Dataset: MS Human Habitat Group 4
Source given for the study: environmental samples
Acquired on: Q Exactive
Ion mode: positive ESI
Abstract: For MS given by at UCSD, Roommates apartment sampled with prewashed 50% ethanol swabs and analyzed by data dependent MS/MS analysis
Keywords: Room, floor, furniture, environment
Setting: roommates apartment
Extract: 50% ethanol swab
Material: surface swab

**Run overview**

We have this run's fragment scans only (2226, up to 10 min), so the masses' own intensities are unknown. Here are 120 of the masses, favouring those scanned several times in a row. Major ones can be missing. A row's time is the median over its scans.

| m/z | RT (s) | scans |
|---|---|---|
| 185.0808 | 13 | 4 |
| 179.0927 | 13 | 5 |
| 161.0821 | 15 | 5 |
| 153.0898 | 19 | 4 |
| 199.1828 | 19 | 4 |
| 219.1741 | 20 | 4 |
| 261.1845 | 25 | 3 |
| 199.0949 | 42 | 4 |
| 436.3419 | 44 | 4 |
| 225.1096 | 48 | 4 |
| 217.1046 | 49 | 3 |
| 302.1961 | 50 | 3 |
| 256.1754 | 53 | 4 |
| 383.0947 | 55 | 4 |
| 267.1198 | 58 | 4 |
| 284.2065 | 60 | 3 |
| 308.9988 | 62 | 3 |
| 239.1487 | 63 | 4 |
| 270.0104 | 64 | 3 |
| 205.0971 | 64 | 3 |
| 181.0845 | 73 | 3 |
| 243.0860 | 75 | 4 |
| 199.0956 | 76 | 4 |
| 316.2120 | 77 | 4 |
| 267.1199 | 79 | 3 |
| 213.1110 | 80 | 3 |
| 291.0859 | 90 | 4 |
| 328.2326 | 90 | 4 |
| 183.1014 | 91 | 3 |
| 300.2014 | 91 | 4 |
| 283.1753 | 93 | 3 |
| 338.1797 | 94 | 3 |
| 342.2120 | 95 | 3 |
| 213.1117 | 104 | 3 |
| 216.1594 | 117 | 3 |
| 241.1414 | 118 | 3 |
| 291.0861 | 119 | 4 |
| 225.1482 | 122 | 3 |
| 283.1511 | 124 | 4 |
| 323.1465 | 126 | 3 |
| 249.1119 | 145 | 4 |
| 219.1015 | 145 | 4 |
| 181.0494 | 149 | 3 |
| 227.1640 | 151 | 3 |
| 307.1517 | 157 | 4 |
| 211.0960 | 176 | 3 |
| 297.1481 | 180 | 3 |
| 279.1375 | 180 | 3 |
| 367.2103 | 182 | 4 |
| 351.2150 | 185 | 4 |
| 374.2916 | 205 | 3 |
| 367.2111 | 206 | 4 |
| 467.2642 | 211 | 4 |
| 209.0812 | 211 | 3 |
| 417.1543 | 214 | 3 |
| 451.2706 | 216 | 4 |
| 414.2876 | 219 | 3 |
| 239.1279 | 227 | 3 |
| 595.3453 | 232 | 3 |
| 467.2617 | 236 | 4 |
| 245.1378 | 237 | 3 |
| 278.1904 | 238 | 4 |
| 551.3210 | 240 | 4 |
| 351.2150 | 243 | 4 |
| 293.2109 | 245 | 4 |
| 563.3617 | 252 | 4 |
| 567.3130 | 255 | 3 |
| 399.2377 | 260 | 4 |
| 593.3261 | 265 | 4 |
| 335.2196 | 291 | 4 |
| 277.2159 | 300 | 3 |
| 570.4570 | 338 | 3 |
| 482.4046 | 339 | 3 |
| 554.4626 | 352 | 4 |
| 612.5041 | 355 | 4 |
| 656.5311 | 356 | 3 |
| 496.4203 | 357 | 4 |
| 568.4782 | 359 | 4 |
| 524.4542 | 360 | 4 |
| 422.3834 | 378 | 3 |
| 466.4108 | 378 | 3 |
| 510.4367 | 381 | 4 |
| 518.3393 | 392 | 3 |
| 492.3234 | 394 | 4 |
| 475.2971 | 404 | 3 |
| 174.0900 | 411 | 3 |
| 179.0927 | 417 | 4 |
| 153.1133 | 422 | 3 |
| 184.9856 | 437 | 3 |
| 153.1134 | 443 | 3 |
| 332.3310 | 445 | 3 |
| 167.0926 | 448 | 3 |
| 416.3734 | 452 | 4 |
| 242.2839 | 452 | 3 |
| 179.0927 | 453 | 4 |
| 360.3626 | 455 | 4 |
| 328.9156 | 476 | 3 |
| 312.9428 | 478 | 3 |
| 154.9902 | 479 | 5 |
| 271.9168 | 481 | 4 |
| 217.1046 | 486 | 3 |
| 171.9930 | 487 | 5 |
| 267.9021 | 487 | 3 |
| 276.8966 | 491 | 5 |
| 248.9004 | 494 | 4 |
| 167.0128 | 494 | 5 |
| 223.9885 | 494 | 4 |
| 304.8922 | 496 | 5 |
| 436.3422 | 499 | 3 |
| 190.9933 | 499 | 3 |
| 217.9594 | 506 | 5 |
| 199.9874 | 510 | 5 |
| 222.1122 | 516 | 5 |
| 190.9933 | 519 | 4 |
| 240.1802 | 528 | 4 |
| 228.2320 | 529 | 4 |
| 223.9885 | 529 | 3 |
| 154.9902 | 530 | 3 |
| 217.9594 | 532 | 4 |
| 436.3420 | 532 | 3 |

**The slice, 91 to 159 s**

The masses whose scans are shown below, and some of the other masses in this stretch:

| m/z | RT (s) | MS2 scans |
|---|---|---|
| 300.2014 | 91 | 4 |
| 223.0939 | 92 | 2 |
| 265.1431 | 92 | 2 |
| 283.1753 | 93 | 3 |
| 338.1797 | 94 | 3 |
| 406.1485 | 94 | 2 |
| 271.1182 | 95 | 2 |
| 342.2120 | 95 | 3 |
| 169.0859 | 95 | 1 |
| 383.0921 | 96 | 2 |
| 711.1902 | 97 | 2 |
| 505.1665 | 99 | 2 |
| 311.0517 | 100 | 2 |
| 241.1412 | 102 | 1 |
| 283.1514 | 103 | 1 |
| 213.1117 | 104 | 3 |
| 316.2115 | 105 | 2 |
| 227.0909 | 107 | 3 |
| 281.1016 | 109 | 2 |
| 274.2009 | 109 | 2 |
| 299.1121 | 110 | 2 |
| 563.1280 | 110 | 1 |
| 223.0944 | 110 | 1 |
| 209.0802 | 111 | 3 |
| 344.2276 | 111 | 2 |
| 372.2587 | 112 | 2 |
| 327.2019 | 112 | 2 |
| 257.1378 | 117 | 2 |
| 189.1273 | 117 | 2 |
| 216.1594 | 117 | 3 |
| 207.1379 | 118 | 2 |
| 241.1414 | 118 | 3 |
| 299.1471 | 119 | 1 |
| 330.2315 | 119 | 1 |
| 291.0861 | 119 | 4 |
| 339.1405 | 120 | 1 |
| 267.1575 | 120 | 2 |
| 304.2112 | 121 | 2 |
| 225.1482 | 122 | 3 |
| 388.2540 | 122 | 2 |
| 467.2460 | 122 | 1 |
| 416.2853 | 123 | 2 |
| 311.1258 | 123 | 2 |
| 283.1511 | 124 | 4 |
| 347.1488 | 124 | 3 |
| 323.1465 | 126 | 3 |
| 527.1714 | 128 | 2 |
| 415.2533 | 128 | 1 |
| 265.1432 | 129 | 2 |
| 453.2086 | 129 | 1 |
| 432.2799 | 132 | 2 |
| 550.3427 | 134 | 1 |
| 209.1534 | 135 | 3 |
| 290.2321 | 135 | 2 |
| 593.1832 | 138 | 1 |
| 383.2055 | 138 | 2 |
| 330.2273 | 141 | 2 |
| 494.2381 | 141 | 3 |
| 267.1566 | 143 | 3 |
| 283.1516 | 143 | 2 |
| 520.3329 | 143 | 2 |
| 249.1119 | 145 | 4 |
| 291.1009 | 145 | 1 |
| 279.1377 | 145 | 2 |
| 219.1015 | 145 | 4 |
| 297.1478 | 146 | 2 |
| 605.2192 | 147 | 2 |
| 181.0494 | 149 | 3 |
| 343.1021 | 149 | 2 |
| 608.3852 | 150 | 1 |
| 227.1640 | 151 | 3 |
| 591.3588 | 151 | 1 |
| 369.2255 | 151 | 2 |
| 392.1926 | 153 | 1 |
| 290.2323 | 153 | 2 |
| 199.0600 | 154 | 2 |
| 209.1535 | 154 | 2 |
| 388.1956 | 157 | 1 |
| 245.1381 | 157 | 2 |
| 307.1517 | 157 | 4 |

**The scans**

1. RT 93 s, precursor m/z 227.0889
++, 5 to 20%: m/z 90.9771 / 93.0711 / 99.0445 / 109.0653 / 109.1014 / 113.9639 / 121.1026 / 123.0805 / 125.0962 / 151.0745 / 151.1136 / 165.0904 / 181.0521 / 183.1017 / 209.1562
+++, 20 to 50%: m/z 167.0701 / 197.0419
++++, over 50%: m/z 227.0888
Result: Ion formula C9H16NaO5+; adduct and structure open. Another ion of the same compound would help confirm this.

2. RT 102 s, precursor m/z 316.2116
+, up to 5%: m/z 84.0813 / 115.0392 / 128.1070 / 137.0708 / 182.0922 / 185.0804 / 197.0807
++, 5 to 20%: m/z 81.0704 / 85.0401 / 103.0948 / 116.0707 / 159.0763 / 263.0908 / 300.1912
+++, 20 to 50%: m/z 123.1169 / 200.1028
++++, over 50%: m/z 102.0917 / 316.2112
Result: C16H30NO5+; most likely C16H29NO5 as [M+H]+. No structure assigned. Confidence 0.85.
Chance of each structure for C16H29NO5 [M+H]+: COC(=O)CCC(=O)OCCN1C(C)(C)CC(O)CC1(C)C, p=0.13 | other, p=0.87
Assigned peaks: 316.2112: C16H30NO5+ precursor | 128.1070: C7H14NO+ (C9H16O4 lost) | 123.1169: C9H15+ (C7H15NO5 lost) | 116.0707: C5H10NO2+ | 115.0392: C5H7O3+ | 102.0917: C5H12NO+ | 81.0704: C6H9+

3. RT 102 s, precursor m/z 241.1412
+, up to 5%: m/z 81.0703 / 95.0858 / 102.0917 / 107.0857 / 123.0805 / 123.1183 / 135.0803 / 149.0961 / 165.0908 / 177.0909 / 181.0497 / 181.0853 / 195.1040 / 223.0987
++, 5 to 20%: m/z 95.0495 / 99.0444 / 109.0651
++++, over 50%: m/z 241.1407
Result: Ion formula probably C11H22NaO4+. A better scan would help confirm this.

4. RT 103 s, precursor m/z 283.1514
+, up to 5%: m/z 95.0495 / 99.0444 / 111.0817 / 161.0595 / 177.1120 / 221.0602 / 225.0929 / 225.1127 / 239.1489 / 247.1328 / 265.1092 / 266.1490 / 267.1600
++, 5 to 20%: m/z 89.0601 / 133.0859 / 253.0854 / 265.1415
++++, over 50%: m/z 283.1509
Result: Ion formula probably C13H24NaO5+. Confidence 0.53.
Assigned peaks: 283.1509: C13H24NaO5+ precursor | 265.1415: C13H22NaO4+ (H2O lost) | 177.1120: C8H17O4+ (C5H7NaO lost) | 133.0859: C6H13O3+ (C7H11NaO2 lost) | 99.0444: C5H7O2+ (C8H17NaO3 lost) | 95.0495: C6H7O+ | 89.0601: C4H9O2+ (C9H15NaO3 lost)

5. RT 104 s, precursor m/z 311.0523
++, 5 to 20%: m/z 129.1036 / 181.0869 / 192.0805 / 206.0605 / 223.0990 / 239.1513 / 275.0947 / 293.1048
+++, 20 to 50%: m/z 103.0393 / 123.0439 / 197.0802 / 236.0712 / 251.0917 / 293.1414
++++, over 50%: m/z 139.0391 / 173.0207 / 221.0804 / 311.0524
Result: Fragments with one fitting formula: 139.0391 C7H7O3+, 103.0393 C4H7O3+. Tentative formulas, best first: C12H16KO7+, score 0.11. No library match.

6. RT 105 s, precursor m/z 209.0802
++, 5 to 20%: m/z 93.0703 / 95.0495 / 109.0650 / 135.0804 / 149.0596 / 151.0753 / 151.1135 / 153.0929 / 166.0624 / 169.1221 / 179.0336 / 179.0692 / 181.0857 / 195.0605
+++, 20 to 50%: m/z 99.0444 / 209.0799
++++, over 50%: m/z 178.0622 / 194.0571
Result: C11H13O4+; most likely C11H12O4 as [M+H]+. No structure assigned. Confidence 0.82.
Chance of each structure for C11H12O4 [M+H]+: 4,6,7-trimethoxy-1-benzofuran, COc1cc(OC)c2ccoc2c1OC, p=0.21 | 4,5,7-trimethoxy-2-benzofuran, COc1cc(OC)c2cocc2c1OC, p=0.04 | 4,5,6-trimethoxy-1-benzofuran, COc1cc2occc2c(OC)c1OC, p=0.04 | other, p=0.71
Assigned peaks: 209.0799: C11H13O4+ precursor | 194.0571: C10H10O4+• | 181.0857: C10H13O3+ (CO lost) | 179.0336: C9H7O4+ (C2H6 lost) | 178.0622: C10H10O3+• | 166.0624: C9H10O3+• | 151.0753: C9H11O2+ (C2H2O2 lost) | 149.0596: C9H9O2+ (C2H4O2 lost) | 135.0804: C9H11O+ (C2H2O3 lost) | 109.0650: C7H9O+ (C4H4O3 lost) | 99.0444: C5H7O2+ (C6H6O2 lost) | 95.0495: C6H7O+ (C5H6O3 lost) | 93.0703: C7H9+ (C4H4O4 lost)

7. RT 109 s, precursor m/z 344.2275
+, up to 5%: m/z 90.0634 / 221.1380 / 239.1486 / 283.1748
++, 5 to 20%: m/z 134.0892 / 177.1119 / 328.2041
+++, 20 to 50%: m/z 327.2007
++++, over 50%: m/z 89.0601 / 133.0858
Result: [M+NH4]+ of C14H30O8: heptaethylene glycol, OCCOCCOCCOCCOCCOCCOCCO. Confidence 0.96. Class: Organooxygen compounds.
Chance of each structure for C14H30O8 [M+NH4]+: heptaethylene glycol, OCCOCCOCCOCCOCCOCCOCCO, p=0.96 | other, p=0.04
Assigned peaks: 327.2007: C14H31O8+ (NH3 lost) | 177.1119: C8H17O4+ from *CCOCCOCCOCCO | 133.0858: C6H13O3+ from *CCOCCOCCO | 89.0601: C4H9O2+ from *CCOCCO

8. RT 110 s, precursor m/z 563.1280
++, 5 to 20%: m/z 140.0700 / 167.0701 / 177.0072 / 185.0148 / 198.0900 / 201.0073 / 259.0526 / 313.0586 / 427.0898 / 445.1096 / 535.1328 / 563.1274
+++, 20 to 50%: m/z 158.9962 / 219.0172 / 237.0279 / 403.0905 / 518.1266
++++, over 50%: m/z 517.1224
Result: Neutral losses: CO to 535.1328, CH2O2 to 517.1224. No confident formula. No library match.

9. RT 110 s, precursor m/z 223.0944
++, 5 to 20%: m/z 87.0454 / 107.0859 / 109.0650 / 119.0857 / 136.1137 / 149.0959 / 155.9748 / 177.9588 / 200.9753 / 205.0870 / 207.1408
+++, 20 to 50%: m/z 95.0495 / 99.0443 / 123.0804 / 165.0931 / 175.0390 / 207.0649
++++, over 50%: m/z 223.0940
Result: Ion formula probably C10H16NaO4+. A better scan would help confirm this.

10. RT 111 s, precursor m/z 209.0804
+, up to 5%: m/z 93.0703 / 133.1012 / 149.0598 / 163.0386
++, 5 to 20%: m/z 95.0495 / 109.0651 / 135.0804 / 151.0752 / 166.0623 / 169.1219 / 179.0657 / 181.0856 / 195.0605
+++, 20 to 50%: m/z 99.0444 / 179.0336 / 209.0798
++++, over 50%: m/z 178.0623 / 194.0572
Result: C11H13O4+; most likely C11H12O4 as [M+H]+. No structure assigned. Confidence 0.82.
Chance of each structure for C11H12O4 [M+H]+: 4,6,7-trimethoxy-1-benzofuran, COc1cc(OC)c2ccoc2c1OC, p=0.21 | 4,5,7-trimethoxy-2-benzofuran, COc1cc(OC)c2cocc2c1OC, p=0.04 | 4,5,6-trimethoxy-1-benzofuran, COc1cc2occc2c(OC)c1OC, p=0.04 | other, p=0.71
Assigned peaks: 209.0798: C11H13O4+ precursor | 194.0572: C10H10O4+• | 181.0856: C10H13O3+ (CO lost) | 179.0336: C9H7O4+ (C2H6 lost) | 178.0623: C10H10O3+• | 166.0623: C9H10O3+• | 151.0752: C9H11O2+ (C2H2O2 lost) | 149.0598: C9H9O2+ (C2H4O2 lost) | 135.0804: C9H11O+ (C2H2O3 lost) | 109.0651: C7H9O+ (C4H4O3 lost) | 99.0444: C5H7O2+ (C6H6O2 lost) | 95.0495: C6H7O+ (C5H6O3 lost) | 93.0703: C7H9+ (C4H4O4 lost)

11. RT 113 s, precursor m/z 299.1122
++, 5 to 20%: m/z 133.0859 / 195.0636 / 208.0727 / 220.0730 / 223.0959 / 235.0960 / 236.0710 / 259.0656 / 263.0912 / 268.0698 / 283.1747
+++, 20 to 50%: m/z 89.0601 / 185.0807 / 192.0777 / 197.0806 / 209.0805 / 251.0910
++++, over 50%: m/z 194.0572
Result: C14H19O7+; most likely C14H18O7 as [M+H]+. No structure assigned. Confidence 0.81.
Assigned peaks: 263.0912: C14H15O5+ (2 H2O lost) | 251.0910: C13H15O5+ (CH4O2 lost) | 235.0960: C13H15O4+ (CH2O2 + H2O lost) | 223.0959: C12H15O4+ (C2H4O3 lost) | 220.0730: C12H12O4+• | 209.0805: C11H13O4+ (C3H6O3 lost) | 208.0727: C11H12O4+• | 197.0806: C10H13O4+ (C4H6O3 lost) | 194.0572: C10H10O4+• | 192.0777: C11H12O3+• | 185.0807: C9H13O4+ (C5H6O3 lost) | 133.0859: C6H13O3+ (C8H6O4 lost) | 89.0601: C4H9O2+

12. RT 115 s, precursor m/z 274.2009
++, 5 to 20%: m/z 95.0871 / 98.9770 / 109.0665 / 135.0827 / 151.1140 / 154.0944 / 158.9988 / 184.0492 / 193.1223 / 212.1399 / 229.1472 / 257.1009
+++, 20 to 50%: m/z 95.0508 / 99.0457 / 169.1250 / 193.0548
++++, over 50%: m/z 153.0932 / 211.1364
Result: Ion formula probably C14H28NO4+. A better scan would help confirm this. Much of the strong signal is not assigned to this ion.

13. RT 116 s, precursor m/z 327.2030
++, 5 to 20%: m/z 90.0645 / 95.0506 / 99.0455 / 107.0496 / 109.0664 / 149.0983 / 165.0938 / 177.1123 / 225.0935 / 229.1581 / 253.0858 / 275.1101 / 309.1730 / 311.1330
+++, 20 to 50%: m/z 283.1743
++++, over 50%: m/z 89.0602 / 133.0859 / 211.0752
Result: Appears at about the same time as scan 7, and together they fit one molecule, C14H30O8, as [M+NH4]+ there and [M+H]+ here. From this scan alone: Fragments with one fitting formula: 133.0859 C6H13O3+, 107.0496 C7H7O+, 89.0602 C4H9O2+. No confident formula. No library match.

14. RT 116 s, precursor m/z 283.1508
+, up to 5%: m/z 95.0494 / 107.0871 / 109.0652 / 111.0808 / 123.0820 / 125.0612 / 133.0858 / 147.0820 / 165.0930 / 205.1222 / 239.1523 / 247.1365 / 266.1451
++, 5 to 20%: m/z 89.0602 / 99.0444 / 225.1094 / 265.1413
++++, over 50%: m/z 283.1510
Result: C13H24NaO5+; most likely C13H24O5 as [M+Na]+. No structure assigned. A better scan would help confirm this. Confidence 0.78.
Assigned peaks: 283.1510: C13H24NaO5+ precursor | 265.1413: C13H22NaO4+ (H2O lost) | 225.1094: C10H18NaO4+ (C3H6O lost) | 205.1222: C13H17O2+ | 133.0858: C6H13O3+ (C7H11NaO2 lost) | 111.0808: C7H11O+ (C6H13NaO4 lost) | 109.0652: C7H9O+ | 99.0444: C5H7O2+ (C8H17NaO3 lost) | 95.0494: C6H7O+ | 89.0602: C4H9O2+ (C9H15NaO3 lost)

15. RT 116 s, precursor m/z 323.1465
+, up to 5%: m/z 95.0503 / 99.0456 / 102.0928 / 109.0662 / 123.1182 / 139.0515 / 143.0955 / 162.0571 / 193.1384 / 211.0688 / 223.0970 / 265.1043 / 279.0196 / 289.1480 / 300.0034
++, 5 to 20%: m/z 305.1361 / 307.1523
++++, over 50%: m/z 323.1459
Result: C15H24NaO6+; most likely C15H24O6 as [M+Na]+. No structure assigned.

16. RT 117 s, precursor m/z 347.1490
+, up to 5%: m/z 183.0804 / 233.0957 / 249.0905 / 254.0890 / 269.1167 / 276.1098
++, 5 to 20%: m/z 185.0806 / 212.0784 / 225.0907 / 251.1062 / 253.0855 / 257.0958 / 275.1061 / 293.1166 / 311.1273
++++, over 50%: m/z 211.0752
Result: [M+H]+ of C19H22O6; a weak lead is Oc1ccc2cc1-c1cc(ccc1O)CC(O)C(O)CC(O)C(O)C2 or something close to it. Confidence 0.51.
Chance of each structure for C19H22O6 [M+H]+: Oc1ccc2cc1-c1cc(ccc1O)CC(O)C(O)CC(O)C(O)C2, p=0.35 | Oc1ccc2cc1-c1cc(ccc1O)CC(O)C(O)C(O)CC(O)C2, p=0.11 | other, p=0.54
Assigned peaks: 311.1273: C19H19O4+ (2 H2O lost) | 293.1166: C19H17O3+ (3 H2O lost) | 275.1061: C19H15O2+ | 269.1167: C17H17O3+ (C2H6O3 lost) | 257.0958: C19H13O+ | 253.0855: C16H13O3+ | 251.1062: C17H15O2+ | 225.0907: C15H13O2+ (C4H10O4 lost) | 211.0752: C14H11O2+ (C5H12O4 lost) | 185.0806: C9H13O4+ (C10H10O2 lost)

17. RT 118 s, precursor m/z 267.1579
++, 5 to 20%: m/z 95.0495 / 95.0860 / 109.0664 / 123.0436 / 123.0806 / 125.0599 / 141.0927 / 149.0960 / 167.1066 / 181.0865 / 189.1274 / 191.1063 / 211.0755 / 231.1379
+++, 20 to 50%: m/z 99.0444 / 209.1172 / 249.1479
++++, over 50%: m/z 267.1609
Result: C15H23O4+; most likely C15H22O4 as [M+H]+. No structure assigned. Confidence 0.79.
Assigned peaks: 267.1609: C15H23O4+ precursor | 249.1479: C15H21O3+ (H2O lost) | 231.1379: C15H19O2+ (2 H2O lost) | 209.1172: C12H17O3+ (C3H6O lost) | 191.1063: C12H15O2+ (C3H8O2 lost) | 189.1274: C13H17O+ (C2H6O3 lost) | 181.0865: C10H13O3+ (C5H10O lost) | 167.1066: C10H15O2+ (C5H8O2 lost) | 149.0960: C10H13O+ (C5H10O3 lost) | 125.0599: C7H9O2+ (C8H14O2 lost) | 123.0806: C8H11O+ (C7H12O3 lost) | 123.0436: C7H7O2+ (C8H16O2 lost) | 99.0444: C5H7O2+ (C10H16O2 lost) | 95.0860: C7H11+ (C8H12O4 lost) | 95.0495: C6H7O+ (C9H16O3 lost)

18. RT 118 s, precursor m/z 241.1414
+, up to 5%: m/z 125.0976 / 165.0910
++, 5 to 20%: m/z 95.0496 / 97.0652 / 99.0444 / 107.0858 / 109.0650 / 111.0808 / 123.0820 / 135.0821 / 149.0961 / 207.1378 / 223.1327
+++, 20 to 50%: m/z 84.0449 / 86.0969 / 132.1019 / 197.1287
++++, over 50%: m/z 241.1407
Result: Fragments with one fitting formula: 132.1019 C6H14NO2+, 86.0969 C5H12N+. No confident formula. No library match.

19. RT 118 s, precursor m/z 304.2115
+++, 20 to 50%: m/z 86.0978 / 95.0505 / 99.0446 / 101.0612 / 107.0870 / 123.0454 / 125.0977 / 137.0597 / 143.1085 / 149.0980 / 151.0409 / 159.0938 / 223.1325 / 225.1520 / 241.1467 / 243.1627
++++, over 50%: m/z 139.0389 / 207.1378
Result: Ion formula probably C15H30NO5+. A better scan would help confirm this.

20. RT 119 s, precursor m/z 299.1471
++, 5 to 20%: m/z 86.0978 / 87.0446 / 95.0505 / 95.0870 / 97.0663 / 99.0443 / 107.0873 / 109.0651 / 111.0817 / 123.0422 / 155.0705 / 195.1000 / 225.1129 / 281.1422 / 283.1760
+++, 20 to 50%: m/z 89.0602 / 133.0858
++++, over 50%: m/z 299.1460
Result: Fragments with one fitting formula: 133.0858 C6H13O3+, 109.0651 C7H9O+, 99.0443 C5H7O2+, 89.0602 C4H9O2+, 87.0446 C4H7O2+. No confident formula. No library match.

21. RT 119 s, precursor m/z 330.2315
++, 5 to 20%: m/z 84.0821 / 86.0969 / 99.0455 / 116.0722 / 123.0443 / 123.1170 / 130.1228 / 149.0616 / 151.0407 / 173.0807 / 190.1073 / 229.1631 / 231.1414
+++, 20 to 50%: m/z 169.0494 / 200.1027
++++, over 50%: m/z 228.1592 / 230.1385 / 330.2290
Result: Fragments with one fitting formula: 130.1228 C7H16NO+, 123.1170 C9H15+, 123.0443 C7H7O2+, 86.0969 C5H12N+. No confident formula. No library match.

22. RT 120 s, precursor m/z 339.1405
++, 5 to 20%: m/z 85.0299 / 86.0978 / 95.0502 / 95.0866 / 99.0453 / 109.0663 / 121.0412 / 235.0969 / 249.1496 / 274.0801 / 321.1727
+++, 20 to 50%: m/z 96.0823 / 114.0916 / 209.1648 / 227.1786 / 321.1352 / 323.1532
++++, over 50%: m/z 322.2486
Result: Fragments with one fitting formula: 114.0916 C6H12NO+. No confident formula. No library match.

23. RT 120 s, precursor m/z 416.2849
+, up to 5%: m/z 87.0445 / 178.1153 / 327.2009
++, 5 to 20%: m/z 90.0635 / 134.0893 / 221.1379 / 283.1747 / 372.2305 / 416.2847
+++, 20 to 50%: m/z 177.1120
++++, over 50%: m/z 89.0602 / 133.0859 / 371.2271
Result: C18H42NO9+; most likely C18H38O9 as [M+NH4]+. No structure assigned. Confidence 0.84. Class: Organooxygen compounds.
Chance of each structure for C18H38O9 [M+NH4]+: 3,6,9,12,15,18,21,24-octaoxahexacosan-1-ol, CCOCCOCCOCCOCCOCCOCCOCCOCCO, p=0.41 | other, p=0.59
Assigned peaks: 416.2847: C18H42NO9+ precursor | 371.2271: C16H35O9+ (C2H7N lost) | 327.2009: C14H31O8+ (C4H11NO lost) | 283.1747: C12H27O7+ (C6H15NO2 lost) | 221.1379: C10H21O5+ | 177.1120: C8H17O4+ | 133.0859: C6H13O3+ | 89.0602: C4H9O2+

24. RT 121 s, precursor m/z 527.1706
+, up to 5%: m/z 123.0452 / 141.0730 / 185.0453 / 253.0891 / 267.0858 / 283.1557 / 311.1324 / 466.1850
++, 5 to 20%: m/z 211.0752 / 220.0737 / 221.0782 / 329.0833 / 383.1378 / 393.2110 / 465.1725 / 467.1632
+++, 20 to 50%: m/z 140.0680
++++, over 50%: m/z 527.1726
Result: C22H32NaO13+; most likely C22H32O13 as [M+Na]+. No structure assigned.

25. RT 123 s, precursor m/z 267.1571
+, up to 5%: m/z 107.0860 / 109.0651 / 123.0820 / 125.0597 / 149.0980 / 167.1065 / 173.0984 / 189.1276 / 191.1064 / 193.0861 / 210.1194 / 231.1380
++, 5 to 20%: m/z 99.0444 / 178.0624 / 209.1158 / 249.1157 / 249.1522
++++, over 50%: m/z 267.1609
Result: Fragments with one fitting formula: 125.0597 C7H9O2+, 99.0444 C5H7O2+. No confident formula. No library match.

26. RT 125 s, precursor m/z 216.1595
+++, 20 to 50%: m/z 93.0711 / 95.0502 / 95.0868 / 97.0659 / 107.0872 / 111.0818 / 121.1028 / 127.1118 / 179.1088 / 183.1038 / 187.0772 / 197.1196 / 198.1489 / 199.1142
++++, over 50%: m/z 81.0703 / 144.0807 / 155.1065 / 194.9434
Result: Ion formula C11H22NO3+; adduct and structure open.

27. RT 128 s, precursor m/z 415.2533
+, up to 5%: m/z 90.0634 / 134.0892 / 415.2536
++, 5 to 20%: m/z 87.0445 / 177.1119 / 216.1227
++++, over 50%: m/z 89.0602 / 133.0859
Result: [M+H]+ of C18H38O10. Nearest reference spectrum Nonaethylene glycol, O(CCO)CCOCCOCCOCCOCCOCCOCCOCCO; the fit is partial, so an isomer is as likely.
Assigned peaks: 415.2536: C18H39O10+ precursor | 177.1119: C8H17O4+ | 133.0859: C6H13O3+ | 89.0602: C4H9O2+ | 87.0445: C4H7O2+

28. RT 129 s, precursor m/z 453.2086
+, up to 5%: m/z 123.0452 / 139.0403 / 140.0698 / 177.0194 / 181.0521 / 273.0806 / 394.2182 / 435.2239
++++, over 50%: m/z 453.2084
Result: Elutes with scan 27, and the two masses fit one molecule, C18H38O10, as [M+H]+ there and [M+K]+ here. So this ion is probably C18H38KO10+.

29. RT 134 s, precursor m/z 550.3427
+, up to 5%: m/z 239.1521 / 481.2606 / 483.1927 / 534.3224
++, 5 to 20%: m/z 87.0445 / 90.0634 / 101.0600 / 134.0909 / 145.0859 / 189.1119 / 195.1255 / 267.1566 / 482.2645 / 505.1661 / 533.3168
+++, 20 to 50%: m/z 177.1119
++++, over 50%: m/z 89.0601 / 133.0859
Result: [M+NH4]+ of C23H48O13; a weak lead is OCCOCCOCCOCC(COCCOCCO)(COCCOCCO)COCCOCCO or something close to it. Confidence 0.51.
Assigned peaks: 533.3168: C23H49O13+ (NH3 lost) | 189.1119: C9H17O4+ | 177.1119: C8H17O4+ | 145.0859: C7H13O3+ | 133.0859: C6H13O3+ | 101.0600: C5H9O2+ | 89.0601: C4H9O2+ | 87.0445: C4H7O2+

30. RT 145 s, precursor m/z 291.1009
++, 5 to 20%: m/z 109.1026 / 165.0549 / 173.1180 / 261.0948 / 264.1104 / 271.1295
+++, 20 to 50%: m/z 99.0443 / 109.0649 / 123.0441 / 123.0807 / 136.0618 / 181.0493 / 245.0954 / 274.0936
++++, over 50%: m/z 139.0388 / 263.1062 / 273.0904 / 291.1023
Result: Ion formula probably C19H15O3+.

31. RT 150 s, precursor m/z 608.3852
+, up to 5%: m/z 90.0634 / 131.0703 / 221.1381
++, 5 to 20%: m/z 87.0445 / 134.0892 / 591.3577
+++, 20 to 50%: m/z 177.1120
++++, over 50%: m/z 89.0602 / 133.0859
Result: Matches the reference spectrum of HO-PEG13-OH. Formula C26H54O14, ion [M+NH4]+, structure OCCOCCOCCOCCOCCOCCOCCOCCOCCOCCOCCOCCOCCO.
Assigned peaks: 221.1381: C10H21O5+ from *CCOCCOCCOCCOCCO | 177.1120: C8H17O4+ from *CCOCCOCCOCCO | 133.0859: C6H13O3+ from *CCOCCOCCO | 89.0602: C4H9O2+ from *CCOCCO | 87.0445: C4H7O2+

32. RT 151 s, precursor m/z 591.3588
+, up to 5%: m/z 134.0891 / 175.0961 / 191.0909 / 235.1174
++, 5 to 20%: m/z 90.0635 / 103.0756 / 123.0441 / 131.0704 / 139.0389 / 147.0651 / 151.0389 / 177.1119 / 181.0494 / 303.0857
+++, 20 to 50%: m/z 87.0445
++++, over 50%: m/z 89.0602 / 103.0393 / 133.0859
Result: Appears at about the same time as scan 31, and the two masses fit one molecule, C26H54O14, as [M+NH4]+ there and [M+H]+ here. [M+H]+ of C26H54O14; best candidate, uncertain: HO-PEG13-OH, OCCOCCOCCOCCOCCOCCOCCOCCOCCOCCOCCOCCOCCO. Confidence 0.67.
Chance of each structure for C26H54O14 [M+H]+: HO-PEG13-OH, OCCOCCOCCOCCOCCOCCOCCOCCOCCOCCOCCOCCOCCO, p=0.67 | other, p=0.33
Assigned peaks: 235.1174: C10H19O6+ | 191.0909: C8H15O5+ | 181.0494: C9H9O4+ | 177.1119: C8H17O4+ | 151.0389: C8H7O3+ | 147.0651: C6H11O4+ | 139.0389: C7H7O3+ | 133.0859: C6H13O3+ | 131.0704: C6H11O3+ | 123.0441: C7H7O2+ | 103.0756: C5H11O2+ | 103.0393: C4H7O3+ | 89.0602: C4H9O2+ | 87.0445: C4H7O2+

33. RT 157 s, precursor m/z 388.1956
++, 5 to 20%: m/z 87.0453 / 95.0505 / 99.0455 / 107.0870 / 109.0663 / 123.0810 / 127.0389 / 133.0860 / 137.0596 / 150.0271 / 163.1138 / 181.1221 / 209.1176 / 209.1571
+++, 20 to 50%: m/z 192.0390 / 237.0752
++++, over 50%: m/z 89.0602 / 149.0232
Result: Ion formula probably C18H30NO8+. Confidence 0.66.
Assigned peaks: 209.1176: C12H17O3+ (C6H13NO5 lost) | 181.1221: C11H17O2+ | 149.0232: C8H5O3+ | 137.0596: C8H9O2+ | 133.0860: C6H13O3+ | 127.0389: C6H7O3+ | 123.0810: C8H11O+ | 89.0602: C4H9O2+

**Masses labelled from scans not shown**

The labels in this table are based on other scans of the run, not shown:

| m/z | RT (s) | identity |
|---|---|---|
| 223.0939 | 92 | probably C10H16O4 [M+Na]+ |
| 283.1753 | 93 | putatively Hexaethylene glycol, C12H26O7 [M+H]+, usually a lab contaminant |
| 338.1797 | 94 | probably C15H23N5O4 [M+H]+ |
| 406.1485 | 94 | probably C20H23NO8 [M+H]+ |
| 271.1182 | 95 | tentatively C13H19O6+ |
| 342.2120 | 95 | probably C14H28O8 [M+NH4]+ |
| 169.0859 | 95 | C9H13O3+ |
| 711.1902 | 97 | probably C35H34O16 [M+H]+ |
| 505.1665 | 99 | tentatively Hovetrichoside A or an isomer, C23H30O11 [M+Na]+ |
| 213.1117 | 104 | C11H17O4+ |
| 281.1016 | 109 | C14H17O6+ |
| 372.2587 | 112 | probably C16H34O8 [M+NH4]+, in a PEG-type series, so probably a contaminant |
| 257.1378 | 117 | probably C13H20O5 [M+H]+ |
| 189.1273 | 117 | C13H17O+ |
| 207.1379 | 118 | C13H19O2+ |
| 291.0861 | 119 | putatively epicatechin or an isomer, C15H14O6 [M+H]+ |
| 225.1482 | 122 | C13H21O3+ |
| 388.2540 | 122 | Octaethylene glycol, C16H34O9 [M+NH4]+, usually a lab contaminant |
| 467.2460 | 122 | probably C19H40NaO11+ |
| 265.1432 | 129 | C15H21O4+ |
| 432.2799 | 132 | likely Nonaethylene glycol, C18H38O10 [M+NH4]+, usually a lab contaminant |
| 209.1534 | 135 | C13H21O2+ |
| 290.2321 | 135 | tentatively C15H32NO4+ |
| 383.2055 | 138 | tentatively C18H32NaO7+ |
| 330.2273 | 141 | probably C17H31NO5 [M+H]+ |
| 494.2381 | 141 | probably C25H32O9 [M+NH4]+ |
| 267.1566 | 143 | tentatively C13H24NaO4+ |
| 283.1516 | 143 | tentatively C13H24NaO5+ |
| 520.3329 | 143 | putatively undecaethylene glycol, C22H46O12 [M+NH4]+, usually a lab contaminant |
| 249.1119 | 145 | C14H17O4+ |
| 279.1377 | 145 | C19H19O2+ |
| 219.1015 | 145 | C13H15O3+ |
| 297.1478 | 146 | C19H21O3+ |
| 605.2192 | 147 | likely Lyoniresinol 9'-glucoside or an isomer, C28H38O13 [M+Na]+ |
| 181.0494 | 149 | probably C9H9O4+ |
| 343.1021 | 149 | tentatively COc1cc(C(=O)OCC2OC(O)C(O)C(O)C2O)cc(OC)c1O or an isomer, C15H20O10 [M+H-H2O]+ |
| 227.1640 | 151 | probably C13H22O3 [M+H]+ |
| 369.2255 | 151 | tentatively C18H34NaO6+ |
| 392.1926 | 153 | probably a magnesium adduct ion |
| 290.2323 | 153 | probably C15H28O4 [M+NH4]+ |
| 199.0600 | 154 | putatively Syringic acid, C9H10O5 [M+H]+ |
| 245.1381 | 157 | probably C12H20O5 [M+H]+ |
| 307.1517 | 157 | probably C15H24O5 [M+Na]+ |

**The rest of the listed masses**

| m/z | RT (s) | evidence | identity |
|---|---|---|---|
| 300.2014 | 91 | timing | probably [M+NH4]+ of the molecule that gives 283.1753 (putatively Hexaethylene glycol), usually a lab contaminant |
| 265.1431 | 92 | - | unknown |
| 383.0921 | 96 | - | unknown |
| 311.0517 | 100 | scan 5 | unknown |
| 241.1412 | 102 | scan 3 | tentatively C11H22NaO4+ |
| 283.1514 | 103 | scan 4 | tentatively C13H24NaO5+ |
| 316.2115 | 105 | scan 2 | probably C16H29NO5 [M+H]+ |
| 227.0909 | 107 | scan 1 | probably C9H16NaO5+ |
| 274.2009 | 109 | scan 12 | tentatively C14H28NO4+ (the spectrum may be mixed) |
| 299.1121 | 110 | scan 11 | probably C14H18O7 [M+H]+ |
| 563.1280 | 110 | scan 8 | unknown |
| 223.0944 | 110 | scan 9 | tentatively C10H16NaO4+ |
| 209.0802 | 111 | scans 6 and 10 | probably C11H12O4 [M+H]+ |
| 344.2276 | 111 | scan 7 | heptaethylene glycol, C14H30O8 [M+NH4]+, usually a lab contaminant |
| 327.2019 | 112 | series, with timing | probably [M+H]+ of the molecule that gives 344.2276 (heptaethylene glycol), usually a lab contaminant |
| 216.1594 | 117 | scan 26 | probably C11H22NO3+ |
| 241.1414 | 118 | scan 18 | unknown |
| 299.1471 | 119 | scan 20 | unknown |
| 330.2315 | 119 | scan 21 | unknown |
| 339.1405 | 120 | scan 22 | unknown |
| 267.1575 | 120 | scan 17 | probably C15H22O4 [M+H]+ |
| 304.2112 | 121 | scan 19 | tentatively C15H30NO5+ |
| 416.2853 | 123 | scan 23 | probably C18H38O9 [M+NH4]+, in a PEG-type series, so probably a contaminant |
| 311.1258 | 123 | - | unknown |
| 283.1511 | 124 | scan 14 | probably C13H24O5 [M+Na]+ |
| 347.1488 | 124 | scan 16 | tentatively Oc1ccc2cc1-c1cc(ccc1O)CC(O)C(O)CC(O)C(O)C2 or an isomer, C19H22O6 [M+H]+ |
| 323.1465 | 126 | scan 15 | probably C15H24O6 [M+Na]+ |
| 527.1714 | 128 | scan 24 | probably C22H32O13 [M+Na]+ |
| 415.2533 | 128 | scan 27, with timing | probably [M+H]+ of the molecule that gives 432.2799 (likely Nonaethylene glycol), usually a lab contaminant |
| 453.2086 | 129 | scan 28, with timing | probably [M+K]+ of the molecule that gives 432.2799 (likely Nonaethylene glycol), usually a lab contaminant |
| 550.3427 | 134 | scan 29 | tentatively OCCOCCOCCOCC(COCCOCCO)(COCCOCCO)COCCOCCO or an isomer, C23H48O13 [M+NH4]+, usually a lab contaminant |
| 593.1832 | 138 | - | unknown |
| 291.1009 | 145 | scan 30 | tentatively C19H15O3+ |
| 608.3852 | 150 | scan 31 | putatively HO-PEG13-OH, C26H54O14 [M+NH4]+, usually a lab contaminant |
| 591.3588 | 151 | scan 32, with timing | probably [M+H]+ of the molecule that gives 608.3852 (putatively HO-PEG13-OH), usually a lab contaminant |
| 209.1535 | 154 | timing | probably [M+H-H2O]+ of the molecule that gives 227.1640 (C13H22O3) |
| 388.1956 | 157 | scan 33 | tentatively C18H30NO8+ |

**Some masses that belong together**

- At 93 s, 2 masses probably come from one molecule, putatively Hexaethylene glycol (C12H26O7), usually a lab contaminant: 283.1753 [M+H]+ and 300.2014 [M+NH4]+.
- At 111 s, 2 masses probably come from one molecule, heptaethylene glycol (C14H30O8), usually a lab contaminant: 344.2276 [M+NH4]+ and 327.2019 [M+H]+.
- At 132 s, 3 masses probably come from one molecule, likely Nonaethylene glycol (C18H38O10), usually a lab contaminant: 432.2799 [M+NH4]+, 415.2533 [M+H]+ and 453.2086 [M+K]+.
- At 150 s, 2 masses probably come from one molecule, putatively HO-PEG13-OH (C26H54O14), usually a lab contaminant: 608.3852 [M+NH4]+ and 591.3588 [M+H]+.
- At 151 s, 2 masses probably come from one molecule, C13H22O3: 227.1640 [M+H]+ and 209.1535 [M+H-H2O]+.